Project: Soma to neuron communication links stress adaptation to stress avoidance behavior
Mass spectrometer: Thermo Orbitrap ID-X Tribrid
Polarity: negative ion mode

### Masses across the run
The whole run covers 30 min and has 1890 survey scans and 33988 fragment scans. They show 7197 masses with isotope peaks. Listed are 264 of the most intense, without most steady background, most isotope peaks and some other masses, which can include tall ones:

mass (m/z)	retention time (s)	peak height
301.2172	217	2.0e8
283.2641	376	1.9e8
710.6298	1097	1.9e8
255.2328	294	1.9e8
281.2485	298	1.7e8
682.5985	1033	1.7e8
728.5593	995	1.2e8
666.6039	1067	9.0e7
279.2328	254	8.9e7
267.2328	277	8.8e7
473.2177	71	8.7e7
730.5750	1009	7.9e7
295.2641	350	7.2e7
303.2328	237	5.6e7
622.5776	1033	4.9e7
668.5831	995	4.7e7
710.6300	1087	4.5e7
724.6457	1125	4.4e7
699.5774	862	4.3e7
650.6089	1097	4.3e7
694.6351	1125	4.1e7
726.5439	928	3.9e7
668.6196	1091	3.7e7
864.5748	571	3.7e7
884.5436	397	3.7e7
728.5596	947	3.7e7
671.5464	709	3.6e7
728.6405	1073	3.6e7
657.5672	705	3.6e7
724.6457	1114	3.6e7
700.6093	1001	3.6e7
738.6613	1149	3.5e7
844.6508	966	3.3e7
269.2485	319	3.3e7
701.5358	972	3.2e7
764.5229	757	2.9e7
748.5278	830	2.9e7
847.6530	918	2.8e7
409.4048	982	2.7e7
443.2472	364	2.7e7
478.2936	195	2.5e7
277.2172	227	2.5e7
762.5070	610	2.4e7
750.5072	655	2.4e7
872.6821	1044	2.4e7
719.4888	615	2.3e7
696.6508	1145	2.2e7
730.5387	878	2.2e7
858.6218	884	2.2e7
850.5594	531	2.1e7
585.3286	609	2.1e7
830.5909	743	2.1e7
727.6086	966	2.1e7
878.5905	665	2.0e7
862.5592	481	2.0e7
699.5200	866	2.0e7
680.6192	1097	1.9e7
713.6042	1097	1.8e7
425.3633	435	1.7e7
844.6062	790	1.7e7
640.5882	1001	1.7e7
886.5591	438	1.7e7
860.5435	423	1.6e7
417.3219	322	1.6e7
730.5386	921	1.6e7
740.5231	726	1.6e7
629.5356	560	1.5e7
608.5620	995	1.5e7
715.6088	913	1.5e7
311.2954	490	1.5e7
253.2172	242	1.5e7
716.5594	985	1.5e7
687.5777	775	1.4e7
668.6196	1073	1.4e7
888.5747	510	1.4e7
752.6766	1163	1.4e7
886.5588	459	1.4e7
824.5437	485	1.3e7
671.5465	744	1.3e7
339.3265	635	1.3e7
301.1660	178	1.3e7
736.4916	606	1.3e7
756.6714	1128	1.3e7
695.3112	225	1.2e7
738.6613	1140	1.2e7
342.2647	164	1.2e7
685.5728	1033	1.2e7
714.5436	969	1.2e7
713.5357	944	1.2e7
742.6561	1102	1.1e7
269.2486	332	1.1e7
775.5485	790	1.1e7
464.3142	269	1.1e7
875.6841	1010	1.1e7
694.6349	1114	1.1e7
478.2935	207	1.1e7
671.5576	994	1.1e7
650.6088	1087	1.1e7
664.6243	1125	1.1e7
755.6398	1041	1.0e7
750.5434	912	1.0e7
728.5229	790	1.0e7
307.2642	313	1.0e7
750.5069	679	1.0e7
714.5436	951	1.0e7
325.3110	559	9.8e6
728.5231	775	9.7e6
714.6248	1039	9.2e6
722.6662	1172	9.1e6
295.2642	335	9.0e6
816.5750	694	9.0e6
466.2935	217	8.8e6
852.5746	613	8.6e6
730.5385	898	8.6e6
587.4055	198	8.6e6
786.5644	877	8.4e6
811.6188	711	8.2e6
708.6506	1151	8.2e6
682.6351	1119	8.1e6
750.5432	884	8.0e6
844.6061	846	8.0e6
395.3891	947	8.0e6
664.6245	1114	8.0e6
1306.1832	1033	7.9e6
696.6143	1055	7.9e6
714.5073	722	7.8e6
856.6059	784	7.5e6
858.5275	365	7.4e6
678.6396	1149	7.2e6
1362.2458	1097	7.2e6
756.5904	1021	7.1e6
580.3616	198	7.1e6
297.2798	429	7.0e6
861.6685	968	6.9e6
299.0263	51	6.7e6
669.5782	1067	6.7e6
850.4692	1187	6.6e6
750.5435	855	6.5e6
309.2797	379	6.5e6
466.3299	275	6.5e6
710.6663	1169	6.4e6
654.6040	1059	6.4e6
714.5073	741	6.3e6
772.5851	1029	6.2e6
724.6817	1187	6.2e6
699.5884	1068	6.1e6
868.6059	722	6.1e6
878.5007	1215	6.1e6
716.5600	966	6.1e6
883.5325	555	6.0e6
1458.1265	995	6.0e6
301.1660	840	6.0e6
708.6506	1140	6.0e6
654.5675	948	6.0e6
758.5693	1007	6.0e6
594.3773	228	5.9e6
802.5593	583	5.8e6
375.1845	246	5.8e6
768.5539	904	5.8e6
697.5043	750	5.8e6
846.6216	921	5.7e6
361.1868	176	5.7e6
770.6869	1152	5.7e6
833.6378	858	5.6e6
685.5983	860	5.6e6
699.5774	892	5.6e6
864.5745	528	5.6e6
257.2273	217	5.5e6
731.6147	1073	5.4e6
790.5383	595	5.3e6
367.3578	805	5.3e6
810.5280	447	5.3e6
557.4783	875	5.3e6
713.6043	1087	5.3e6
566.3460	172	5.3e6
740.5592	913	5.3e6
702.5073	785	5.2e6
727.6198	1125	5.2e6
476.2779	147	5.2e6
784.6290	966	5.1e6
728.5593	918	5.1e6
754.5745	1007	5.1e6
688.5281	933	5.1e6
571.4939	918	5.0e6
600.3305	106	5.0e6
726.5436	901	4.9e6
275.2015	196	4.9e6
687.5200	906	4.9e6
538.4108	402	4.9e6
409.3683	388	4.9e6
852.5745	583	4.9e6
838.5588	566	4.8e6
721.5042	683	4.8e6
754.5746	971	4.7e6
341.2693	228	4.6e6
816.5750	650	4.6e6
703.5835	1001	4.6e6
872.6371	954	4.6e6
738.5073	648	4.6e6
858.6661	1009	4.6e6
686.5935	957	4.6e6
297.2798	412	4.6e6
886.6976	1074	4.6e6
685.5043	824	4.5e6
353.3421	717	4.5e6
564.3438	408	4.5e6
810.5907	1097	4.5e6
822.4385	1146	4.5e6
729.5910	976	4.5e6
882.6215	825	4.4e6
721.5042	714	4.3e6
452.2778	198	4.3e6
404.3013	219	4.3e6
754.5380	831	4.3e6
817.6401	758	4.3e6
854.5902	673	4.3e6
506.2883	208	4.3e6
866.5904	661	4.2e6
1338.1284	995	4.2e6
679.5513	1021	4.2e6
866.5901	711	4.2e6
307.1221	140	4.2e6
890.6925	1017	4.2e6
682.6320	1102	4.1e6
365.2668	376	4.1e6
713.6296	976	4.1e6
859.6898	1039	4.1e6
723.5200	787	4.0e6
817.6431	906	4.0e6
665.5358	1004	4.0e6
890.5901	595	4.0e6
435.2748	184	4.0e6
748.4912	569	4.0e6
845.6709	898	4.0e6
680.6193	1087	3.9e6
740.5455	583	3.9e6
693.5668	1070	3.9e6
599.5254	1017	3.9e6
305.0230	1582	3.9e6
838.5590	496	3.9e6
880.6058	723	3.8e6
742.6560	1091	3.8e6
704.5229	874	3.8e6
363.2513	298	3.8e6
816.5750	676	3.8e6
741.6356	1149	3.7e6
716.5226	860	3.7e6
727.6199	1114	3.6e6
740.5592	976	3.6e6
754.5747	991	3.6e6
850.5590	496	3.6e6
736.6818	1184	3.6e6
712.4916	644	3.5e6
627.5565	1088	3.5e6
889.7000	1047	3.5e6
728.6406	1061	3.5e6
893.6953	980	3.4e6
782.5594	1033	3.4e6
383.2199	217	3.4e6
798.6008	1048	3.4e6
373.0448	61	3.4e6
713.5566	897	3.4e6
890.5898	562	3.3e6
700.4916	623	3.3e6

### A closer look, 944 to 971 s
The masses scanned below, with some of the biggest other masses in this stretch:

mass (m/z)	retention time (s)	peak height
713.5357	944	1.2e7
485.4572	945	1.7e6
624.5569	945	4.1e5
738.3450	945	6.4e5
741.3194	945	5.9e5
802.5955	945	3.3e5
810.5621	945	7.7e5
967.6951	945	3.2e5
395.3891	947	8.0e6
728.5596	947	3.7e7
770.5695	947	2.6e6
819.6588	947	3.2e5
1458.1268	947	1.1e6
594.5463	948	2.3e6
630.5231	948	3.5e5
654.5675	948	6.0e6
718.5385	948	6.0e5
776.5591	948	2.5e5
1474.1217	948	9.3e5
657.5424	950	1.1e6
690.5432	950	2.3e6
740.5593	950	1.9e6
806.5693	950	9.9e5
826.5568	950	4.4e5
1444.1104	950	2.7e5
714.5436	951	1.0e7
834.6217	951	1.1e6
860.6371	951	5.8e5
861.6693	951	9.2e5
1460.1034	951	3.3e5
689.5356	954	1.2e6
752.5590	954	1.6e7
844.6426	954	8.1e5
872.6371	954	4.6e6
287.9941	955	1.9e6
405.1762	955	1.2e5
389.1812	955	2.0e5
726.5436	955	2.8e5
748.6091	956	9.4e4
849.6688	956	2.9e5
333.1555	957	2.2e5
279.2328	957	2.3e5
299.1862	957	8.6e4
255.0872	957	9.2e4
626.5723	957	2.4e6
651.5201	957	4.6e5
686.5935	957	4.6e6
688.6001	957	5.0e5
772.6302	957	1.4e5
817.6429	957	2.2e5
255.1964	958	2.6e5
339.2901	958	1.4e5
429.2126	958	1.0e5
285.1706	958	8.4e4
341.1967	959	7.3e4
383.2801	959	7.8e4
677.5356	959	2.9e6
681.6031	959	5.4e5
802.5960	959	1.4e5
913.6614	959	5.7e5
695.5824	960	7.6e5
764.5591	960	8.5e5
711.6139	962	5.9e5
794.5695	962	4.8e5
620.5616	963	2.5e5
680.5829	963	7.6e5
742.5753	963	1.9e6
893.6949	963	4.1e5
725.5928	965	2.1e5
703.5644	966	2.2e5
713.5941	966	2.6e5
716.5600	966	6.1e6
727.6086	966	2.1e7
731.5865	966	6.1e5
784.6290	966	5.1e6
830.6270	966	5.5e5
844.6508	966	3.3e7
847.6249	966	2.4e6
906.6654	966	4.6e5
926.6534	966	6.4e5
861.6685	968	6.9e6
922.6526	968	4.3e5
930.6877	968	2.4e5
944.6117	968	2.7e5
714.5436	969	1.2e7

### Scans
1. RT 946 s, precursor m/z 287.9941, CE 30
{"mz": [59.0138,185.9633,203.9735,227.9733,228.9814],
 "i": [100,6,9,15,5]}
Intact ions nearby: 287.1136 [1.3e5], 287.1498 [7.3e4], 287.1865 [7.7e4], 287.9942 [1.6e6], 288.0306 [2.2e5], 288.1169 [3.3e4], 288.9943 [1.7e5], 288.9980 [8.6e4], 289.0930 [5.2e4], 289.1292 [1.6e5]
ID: Losses from the precursor: C2H4O2 to 227.9733. Formula candidates: C6H11NO8PS- 0.27. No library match.

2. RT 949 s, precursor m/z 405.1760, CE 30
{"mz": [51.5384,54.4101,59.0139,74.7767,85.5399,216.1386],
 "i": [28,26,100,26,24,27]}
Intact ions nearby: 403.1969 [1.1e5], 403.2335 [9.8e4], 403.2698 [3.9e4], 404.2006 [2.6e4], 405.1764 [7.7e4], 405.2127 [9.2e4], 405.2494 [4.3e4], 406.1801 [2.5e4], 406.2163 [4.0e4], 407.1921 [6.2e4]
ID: Ion formula C18H29O10-; adduct and structure open. A better scan would help confirm this. The spectrum may be mixed.

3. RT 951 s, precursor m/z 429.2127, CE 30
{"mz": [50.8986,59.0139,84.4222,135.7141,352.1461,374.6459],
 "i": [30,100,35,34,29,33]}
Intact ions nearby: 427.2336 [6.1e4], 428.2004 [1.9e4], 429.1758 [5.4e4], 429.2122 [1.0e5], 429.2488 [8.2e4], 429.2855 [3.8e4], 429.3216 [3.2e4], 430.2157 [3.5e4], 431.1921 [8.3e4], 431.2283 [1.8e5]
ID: Ion formula C21H33O9-; adduct and structure open. A better scan would help confirm this. Some main peaks are unassigned, so the spectrum may be mixed. The spectrum may be mixed.

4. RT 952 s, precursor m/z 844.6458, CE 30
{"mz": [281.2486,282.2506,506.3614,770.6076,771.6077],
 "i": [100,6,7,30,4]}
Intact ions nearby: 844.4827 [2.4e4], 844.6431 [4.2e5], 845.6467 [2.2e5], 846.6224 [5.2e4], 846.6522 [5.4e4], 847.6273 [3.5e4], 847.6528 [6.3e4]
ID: Best ion formula, uncertain: C47H91NO9P-.
Peak formulas, by exact mass:
  281.2486 = C18H33O2-
  506.3614 = C26H53NO6P-
  770.6076 = C44H85NO7P- loss of C3H6O2

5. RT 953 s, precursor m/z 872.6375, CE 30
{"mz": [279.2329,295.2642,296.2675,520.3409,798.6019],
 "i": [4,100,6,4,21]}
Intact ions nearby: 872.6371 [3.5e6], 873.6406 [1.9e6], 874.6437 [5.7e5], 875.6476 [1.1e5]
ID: Lipid: PC 19:1_19:1 (C46H88NO8P, [M+CH3COO]-).
Peak formulas, by exact mass:
  279.2329 = C18H31O2-
  295.2642 = C19H35O2-
  520.3409 = C26H51NO7P-
  798.6019 = C45H85NO8P- loss of C3H6O2

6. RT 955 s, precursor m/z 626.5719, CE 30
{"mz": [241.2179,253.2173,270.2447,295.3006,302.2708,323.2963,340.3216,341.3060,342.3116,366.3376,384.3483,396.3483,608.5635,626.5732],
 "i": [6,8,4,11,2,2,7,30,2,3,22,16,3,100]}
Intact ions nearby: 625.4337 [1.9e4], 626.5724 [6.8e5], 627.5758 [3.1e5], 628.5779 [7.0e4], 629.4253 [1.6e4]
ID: Ion formula C38H76NO5-; adduct and structure open. (p = 1.00). Likely class: Sphingolipids.
Peak formulas, by exact mass:
  241.2179 = C15H29O2-
  253.2173 = C16H29O2-
  270.2447 = C16H32NO2-
  295.3006 = C20H39O-
  302.2708 = C17H36NO3-
  323.2963 = C21H39O2-
  340.3216 = C21H42NO2-
  341.3060 = C21H41O3-
  366.3376 = C23H44NO2-
  384.3483 = C23H46NO3-
  396.3483 = C24H46NO3-
  608.5635 = C38H74NO4- loss of H2O
  626.5732 = C38H76NO5- (precursor)

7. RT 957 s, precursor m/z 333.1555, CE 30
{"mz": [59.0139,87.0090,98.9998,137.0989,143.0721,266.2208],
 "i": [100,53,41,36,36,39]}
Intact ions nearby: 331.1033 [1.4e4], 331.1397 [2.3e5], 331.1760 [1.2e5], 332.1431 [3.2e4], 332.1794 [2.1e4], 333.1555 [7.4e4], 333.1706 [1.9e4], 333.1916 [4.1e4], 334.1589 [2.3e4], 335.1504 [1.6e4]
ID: Best ion formula, uncertain: C15H25O8-. (p = 0.62).
Peak formulas, by exact mass:
  59.0139 = C2H3O2-
  87.0090 = C3H3O3-
  143.0721 = C7H11O3-

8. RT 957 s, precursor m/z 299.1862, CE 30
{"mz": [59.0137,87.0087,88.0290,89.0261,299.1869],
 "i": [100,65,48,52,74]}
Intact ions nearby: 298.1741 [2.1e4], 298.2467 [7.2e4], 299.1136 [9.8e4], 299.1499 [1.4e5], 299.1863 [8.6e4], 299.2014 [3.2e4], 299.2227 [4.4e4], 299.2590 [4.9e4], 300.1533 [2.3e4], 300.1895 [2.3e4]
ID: Best ion formula, uncertain: C16H27O5-. (p = 0.90) The spectrum may be mixed.
Peak formulas, by exact mass:
  59.0137 = C2H3O2-
  87.0087 = C3H3O3-
  299.1869 = C16H27O5- (precursor)

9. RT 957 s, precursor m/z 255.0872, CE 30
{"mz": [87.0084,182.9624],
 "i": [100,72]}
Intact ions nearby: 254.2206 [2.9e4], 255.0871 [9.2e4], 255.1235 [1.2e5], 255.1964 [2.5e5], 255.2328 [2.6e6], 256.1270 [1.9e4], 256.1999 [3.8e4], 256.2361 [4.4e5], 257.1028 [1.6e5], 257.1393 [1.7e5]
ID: Ion formula C12H15O6-; adduct and structure open. A better scan would help confirm this. (p = 0.94) The spectrum may be mixed.
Peak formulas, by exact mass:
  87.0084 = C3H3O3-

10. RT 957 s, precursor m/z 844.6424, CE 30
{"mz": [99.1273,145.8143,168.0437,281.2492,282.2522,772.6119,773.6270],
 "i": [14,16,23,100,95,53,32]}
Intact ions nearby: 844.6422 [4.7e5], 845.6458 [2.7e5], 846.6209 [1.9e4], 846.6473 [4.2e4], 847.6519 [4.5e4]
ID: Tentatively the lipid PC O-38:2 (C46H90NO7P, [M+HCOO]-).

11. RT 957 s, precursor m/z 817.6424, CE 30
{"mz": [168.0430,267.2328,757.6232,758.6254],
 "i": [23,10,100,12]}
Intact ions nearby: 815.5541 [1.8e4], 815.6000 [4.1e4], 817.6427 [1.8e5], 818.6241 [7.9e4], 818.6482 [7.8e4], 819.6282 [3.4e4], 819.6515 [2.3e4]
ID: sphingomyelin; SM 39:1;O2; C44H89N2O6P; [M+HCOO]-. Sum composition; the individual chains are not resolved.
Peak formulas, by exact mass:
  168.0430 = C4H11NO4P-
  267.2328 = C17H31O2-
  757.6232 = C43H86N2O6P- loss of C2H4O2

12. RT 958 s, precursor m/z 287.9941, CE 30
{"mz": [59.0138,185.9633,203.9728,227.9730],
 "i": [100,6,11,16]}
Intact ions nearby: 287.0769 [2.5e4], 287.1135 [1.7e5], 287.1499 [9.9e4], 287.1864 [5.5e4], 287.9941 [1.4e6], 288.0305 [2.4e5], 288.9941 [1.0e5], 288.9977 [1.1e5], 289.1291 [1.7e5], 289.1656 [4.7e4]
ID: Losses from the precursor: C2H4O2 to 227.9730. Formula candidates: C6H11NO8PS- 0.18. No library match.

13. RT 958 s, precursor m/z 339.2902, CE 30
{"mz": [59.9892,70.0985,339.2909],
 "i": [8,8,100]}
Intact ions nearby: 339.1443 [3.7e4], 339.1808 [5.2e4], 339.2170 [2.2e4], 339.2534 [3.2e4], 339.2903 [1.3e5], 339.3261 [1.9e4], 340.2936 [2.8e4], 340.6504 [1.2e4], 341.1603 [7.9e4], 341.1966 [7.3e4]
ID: Best ion formula, uncertain: C21H39O3-. A better scan would help confirm this. The spectrum may be mixed.

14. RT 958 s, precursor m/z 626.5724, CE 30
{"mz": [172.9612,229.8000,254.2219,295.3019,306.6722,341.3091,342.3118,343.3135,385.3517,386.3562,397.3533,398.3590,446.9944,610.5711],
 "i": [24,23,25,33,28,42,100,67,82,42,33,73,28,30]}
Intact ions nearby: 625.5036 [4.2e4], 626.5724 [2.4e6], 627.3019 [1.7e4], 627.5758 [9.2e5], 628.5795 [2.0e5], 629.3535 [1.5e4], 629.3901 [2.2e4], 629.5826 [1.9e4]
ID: Best ion formula, uncertain: C38H76NO5-. Some main peaks are unassigned, so the spectrum may be mixed.

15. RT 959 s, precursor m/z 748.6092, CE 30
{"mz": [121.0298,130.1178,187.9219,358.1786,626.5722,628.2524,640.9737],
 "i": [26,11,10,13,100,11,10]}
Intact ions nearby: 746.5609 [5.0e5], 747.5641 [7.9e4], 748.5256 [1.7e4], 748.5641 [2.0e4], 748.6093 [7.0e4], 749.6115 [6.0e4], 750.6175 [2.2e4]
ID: Formula candidates: C45H82NO7- 0.78. Assuming C45H82NO7-: fragments: 626.5722 C38H76NO5-, 121.0298 C7H5O2-. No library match.

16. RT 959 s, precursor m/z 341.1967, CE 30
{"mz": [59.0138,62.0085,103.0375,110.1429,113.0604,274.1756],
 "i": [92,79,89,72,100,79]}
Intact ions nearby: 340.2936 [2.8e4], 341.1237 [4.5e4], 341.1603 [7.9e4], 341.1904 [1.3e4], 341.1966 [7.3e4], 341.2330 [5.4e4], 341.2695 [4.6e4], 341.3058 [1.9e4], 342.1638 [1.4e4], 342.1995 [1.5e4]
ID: Best ion formula, uncertain: C18H29O6-. The spectrum may be mixed.

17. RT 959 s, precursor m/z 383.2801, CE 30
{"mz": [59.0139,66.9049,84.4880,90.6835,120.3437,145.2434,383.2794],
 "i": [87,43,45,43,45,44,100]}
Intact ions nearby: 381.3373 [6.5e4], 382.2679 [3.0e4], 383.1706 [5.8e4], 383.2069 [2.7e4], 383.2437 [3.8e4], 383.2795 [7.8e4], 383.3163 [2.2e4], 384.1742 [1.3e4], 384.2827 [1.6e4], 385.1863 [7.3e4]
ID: Best ion formula, uncertain: C22H39O5-. A better scan would help confirm this. Some main peaks are unassigned, so the spectrum may be mixed. The spectrum may be mixed.

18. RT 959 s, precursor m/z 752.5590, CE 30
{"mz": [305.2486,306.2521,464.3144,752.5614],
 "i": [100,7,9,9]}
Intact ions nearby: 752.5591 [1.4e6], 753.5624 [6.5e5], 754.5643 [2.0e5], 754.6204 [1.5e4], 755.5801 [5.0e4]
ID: Ion formula C43H79NO7P-; adduct and structure open. (p = 1.00). Likely class: Glycerophospholipids.
Peak formulas, by exact mass:
  305.2486 = C20H33O2-
  464.3144 = C23H47NO6P-
  752.5614 = C43H79NO7P- (precursor)

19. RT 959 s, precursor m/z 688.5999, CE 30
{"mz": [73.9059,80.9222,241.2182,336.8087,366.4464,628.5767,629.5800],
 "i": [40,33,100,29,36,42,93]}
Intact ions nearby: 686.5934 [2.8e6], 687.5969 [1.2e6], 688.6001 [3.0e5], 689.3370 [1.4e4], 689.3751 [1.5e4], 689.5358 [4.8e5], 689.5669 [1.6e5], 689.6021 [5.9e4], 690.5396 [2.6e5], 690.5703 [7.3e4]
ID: Best ion formula, uncertain: C40H80NO7-. What was isolated is the M+2 isotope of that ion.

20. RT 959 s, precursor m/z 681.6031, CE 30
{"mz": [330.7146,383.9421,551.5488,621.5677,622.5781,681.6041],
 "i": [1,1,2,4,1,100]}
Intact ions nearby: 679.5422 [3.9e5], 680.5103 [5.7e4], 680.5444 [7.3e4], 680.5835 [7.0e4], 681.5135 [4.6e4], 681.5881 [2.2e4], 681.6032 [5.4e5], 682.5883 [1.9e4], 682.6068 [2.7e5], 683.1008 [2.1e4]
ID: Likely inorganic or metal-containing ion. (p = 0.65)

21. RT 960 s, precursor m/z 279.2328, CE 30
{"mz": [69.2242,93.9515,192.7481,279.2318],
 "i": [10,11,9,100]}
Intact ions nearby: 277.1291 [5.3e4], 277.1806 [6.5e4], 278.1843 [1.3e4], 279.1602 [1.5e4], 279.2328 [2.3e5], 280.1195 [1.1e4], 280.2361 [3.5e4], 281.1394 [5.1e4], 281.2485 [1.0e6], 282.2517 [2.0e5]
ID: Ion formula C18H31O2-; adduct and structure open. Possibly formed in the source.

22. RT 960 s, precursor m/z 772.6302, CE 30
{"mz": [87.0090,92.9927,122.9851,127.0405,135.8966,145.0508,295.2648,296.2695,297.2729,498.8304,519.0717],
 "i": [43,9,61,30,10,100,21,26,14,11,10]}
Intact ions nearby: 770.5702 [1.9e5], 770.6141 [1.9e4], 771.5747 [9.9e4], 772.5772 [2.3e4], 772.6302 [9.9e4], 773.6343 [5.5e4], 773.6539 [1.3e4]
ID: Formula: undetermined. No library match.

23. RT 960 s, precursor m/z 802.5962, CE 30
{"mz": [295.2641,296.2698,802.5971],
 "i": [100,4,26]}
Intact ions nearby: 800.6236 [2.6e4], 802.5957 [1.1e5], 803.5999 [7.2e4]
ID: Best ion formula, uncertain: C44H85NO9P-.
Peak formulas, by exact mass:
  295.2641 = C19H35O2-
  802.5971 = C44H85NO9P- (precursor)

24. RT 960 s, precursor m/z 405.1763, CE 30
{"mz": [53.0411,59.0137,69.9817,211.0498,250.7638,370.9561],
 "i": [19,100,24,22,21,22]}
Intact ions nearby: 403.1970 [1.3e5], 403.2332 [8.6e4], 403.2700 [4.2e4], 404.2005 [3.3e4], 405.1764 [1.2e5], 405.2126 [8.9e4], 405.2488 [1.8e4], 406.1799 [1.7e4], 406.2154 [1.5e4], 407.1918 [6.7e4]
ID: Best ion formula, uncertain: C18H29O10-.

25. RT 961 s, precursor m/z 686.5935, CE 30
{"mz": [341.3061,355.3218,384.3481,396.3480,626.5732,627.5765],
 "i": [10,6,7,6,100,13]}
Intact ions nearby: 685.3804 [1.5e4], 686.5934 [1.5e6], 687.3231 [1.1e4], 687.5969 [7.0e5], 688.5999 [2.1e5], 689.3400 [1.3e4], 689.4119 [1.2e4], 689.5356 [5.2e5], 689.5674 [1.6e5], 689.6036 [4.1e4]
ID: Ion formula C40H80NO7-; adduct and structure open. (p = 1.00). Likely class: Sphingolipids.
Peak formulas, by exact mass:
  341.3061 = C21H41O3-
  355.3218 = C22H43O3-
  384.3481 = C23H46NO3-
  396.3480 = C24H46NO3-
  626.5732 = C38H76NO5- loss of C2H4O2

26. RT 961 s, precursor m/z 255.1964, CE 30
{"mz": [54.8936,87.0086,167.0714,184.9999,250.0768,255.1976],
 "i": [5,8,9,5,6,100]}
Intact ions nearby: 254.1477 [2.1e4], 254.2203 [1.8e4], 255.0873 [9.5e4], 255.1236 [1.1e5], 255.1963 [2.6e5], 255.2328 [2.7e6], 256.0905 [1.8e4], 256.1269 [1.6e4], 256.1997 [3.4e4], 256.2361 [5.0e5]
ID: Best ion formula, uncertain: C15H27O3-. The spectrum may be mixed.

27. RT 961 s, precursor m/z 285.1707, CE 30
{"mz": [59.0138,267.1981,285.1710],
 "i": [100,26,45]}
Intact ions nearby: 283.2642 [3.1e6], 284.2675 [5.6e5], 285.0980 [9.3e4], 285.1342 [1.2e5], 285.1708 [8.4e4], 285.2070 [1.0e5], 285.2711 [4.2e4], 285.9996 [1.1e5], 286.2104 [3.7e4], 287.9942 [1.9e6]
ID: Best ion formula, uncertain: C15H25O5-. A better scan would help confirm this. (p = 0.83) The spectrum may be mixed.
Peak formulas, by exact mass:
  59.0138 = C2H3O2-
  285.1710 = C15H25O5- (precursor)

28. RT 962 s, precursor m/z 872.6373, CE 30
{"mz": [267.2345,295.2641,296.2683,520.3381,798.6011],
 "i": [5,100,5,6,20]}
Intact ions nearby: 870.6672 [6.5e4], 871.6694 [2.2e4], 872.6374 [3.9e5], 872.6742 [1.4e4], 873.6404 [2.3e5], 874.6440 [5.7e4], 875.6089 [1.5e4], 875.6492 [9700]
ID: Level 3: PC 19:1_19:1 | C46H88NO8P | [M+CH3COO]-. Chain lengths come from the fragments; sn-positions and double-bond positions are open.
Peak formulas, by exact mass:
  295.2641 = C19H35O2-
  798.6011 = C45H85NO8P- loss of C3H6O2

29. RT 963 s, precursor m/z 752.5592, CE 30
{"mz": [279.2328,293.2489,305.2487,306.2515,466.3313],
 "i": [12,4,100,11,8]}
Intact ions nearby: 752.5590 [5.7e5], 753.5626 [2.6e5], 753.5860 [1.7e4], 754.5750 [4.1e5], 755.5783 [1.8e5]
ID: Ion C43H79NO7P-, likely [M-H]- of C43H80NO7P; structure open. (p = 0.99). Likely class: Glycerophospholipids.
Peak formulas, by exact mass:
  279.2328 = C18H31O2-
  293.2489 = C19H33O2-
  305.2487 = C20H33O2-
  466.3313 = C23H49NO6P-

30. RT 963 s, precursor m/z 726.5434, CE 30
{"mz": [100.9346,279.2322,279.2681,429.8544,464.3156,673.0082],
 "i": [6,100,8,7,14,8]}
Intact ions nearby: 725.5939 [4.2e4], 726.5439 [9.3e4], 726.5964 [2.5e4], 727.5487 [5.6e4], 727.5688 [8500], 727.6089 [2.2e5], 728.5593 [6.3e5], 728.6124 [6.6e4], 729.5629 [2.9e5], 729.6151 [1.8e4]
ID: Ion formula C41H77NO7P-; adduct and structure open. (p = 0.98). Likely class: Glycerophospholipids.
Peak formulas, by exact mass:
  279.2322 = C18H31O2-
  464.3156 = C23H47NO6P-

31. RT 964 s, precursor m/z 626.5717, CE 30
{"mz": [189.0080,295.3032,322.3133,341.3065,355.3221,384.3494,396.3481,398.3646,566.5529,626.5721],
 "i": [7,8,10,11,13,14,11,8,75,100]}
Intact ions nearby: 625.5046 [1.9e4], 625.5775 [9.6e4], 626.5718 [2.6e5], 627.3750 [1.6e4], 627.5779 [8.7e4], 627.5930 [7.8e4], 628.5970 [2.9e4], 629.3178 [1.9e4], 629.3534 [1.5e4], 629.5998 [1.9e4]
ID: Elutes with scan 25, which has this ion among its fragments, so it may be a piece formed before the scan. Without that clue: Ion formula C38H76NO5-; adduct and structure open. (p = 0.96). Likely class: Sphingolipids.
Peak formulas, by exact mass:
  341.3065 = C21H41O3-
  355.3221 = C22H43O3-
  396.3481 = C24H46NO3-
  398.3646 = C24H48NO3-
  566.5529 = C36H72NO3- loss of C2H4O2
  626.5721 = C38H76NO5- (precursor)

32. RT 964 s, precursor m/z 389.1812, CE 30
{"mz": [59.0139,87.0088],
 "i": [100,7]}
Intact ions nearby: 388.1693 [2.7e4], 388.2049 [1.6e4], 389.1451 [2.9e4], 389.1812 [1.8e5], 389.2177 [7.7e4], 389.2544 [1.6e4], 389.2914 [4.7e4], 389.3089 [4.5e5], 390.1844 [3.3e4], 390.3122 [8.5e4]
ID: Ion formula C18H29O9-; adduct and structure open. (p = 0.97).
Peak formulas, by exact mass:
  59.0139 = C2H3O2-
  87.0088 = C3H3O3-

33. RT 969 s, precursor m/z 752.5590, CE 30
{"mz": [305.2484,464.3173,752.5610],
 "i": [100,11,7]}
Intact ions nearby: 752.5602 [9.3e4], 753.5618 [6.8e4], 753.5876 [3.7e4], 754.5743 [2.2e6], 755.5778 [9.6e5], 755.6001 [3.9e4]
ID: Ion C43H79NO7P-, likely [M-H]- of C43H80NO7P; structure open. (p = 0.92). Likely class: Glycerophospholipids.
Peak formulas, by exact mass:
  305.2484 = C20H33O2-
  752.5610 = C43H79NO7P- (precursor)

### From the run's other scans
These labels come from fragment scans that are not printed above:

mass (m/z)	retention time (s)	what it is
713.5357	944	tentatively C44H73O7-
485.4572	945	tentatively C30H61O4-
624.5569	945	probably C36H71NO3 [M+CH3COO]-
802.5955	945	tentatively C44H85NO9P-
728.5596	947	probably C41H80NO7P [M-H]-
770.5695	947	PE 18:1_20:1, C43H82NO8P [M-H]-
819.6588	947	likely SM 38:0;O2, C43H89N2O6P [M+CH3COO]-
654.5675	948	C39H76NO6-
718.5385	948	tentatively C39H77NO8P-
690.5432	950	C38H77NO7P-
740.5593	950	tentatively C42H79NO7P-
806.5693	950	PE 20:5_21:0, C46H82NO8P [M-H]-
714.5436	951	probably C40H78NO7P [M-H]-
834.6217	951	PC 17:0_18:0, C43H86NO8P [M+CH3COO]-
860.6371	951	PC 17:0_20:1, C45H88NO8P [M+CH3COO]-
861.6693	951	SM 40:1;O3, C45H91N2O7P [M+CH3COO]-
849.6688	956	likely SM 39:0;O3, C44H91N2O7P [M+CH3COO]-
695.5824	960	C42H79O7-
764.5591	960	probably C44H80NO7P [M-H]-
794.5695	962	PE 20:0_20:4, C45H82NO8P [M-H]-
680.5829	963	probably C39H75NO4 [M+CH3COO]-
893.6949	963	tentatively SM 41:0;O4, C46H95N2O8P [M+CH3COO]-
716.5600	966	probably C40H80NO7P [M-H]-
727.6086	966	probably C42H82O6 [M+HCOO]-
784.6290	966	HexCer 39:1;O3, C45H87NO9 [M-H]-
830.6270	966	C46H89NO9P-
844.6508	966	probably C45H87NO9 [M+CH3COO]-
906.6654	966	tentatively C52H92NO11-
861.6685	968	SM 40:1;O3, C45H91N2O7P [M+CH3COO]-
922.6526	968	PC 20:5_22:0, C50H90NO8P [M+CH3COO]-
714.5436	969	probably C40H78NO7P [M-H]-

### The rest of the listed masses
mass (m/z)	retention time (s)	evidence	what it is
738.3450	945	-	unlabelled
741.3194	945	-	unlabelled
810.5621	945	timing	probably [M-H+CH3COONa]- of the molecule that gives 728.5596 (C41H80NO7P)
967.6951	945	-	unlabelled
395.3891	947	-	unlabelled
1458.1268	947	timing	probably [2M-H]- of the molecule that gives 728.5596 (C41H80NO7P)
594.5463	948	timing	probably [M-H]- of the molecule that gives 654.5675 (C37H73NO4)
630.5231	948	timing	probably [M+Cl]- of the molecule that gives 654.5675 (C37H73NO4)
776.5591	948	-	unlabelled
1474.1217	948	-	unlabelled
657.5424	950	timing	probably [M+NO3]- of the molecule that gives 654.5675 (C37H73NO4)
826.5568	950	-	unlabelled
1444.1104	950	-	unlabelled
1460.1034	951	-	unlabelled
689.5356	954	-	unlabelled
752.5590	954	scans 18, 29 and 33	probably C43H80NO7P [M-H]-
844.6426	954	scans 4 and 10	tentatively PC O-38:2, C46H90NO7P [M+HCOO]-
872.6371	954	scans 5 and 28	PC 19:1_19:1, C46H88NO8P [M+CH3COO]-
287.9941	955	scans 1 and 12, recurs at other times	unlabelled (perhaps background, or a peak's tail)
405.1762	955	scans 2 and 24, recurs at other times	probably C18H29O10- (the spectrum may be mixed) (perhaps background, or a peak's tail)
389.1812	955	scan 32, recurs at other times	C18H29O9- (perhaps background, or a peak's tail)
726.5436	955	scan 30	C41H77NO7P-
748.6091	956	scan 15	unlabelled
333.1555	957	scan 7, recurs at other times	tentatively C15H25O8- (perhaps background, or a peak's tail)
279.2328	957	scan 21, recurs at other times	probably C18H31O2- (perhaps background, or a peak's tail)
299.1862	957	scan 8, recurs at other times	tentatively C16H27O5- (the spectrum may be mixed) (perhaps background, or a peak's tail)
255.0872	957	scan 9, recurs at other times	probably C12H15O6- (the spectrum may be mixed) (perhaps background, or a peak's tail)
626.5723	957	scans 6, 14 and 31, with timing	C38H76NO5-, probably an in-source fragment of the molecule that gives 686.5935 (C40H80NO7-)
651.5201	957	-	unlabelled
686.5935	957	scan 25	C40H80NO7-
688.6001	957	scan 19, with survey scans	probably an isotope peak of 686.5935
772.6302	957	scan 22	unlabelled
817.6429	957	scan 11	SM 39:1;O2, C44H89N2O6P [M+HCOO]-
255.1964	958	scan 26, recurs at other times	tentatively C15H27O3- (the spectrum may be mixed) (perhaps background, or a peak's tail)
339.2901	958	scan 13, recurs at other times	tentatively C21H39O3- (the spectrum may be mixed) (perhaps background, or a peak's tail)
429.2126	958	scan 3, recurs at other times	probably C21H33O9- (the spectrum may be mixed) (perhaps background, or a peak's tail)
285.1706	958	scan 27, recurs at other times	tentatively C15H25O5- (the spectrum may be mixed) (perhaps background, or a peak's tail)
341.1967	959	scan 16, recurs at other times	tentatively C18H29O6- (the spectrum may be mixed) (perhaps background, or a peak's tail)
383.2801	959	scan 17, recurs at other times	tentatively C22H39O5- (the spectrum may be mixed) (perhaps background, or a peak's tail)
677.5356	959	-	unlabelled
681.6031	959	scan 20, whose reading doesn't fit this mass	unlabelled
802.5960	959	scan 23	tentatively C44H85NO9P-
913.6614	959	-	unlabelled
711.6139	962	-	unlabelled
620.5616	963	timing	probably [M-H]- of the molecule that gives 680.5829 (C39H75NO4)
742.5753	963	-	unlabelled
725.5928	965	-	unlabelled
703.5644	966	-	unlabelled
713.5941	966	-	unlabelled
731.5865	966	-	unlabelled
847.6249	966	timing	probably [M+NO3]- of the molecule that gives 784.6290 (HexCer 39:1;O3)
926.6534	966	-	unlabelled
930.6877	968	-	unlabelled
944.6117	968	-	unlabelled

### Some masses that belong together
- At 947 s, 3 masses probably come from one molecule, C41H80NO7P: 728.5596 [M-H]-, 810.5621 [M-H+CH3COONa]- and 1458.1268 [2M-H]-.
- At 948 s, 4 masses probably come from one molecule, C37H73NO4: 654.5675 [M+CH3COO]-, 594.5463 [M-H]-, 630.5231 [M+Cl]- and 657.5424 [M+NO3]-.
- At 963 s, 2 masses probably come from one molecule, C39H75NO4: 680.5829 [M+CH3COO]- and 620.5616 [M-H]-.
- At 966 s, 2 masses probably come from one molecule, HexCer 39:1;O3 (C45H87NO9): 784.6290 [M-H]- and 847.6249 [M+NO3]-.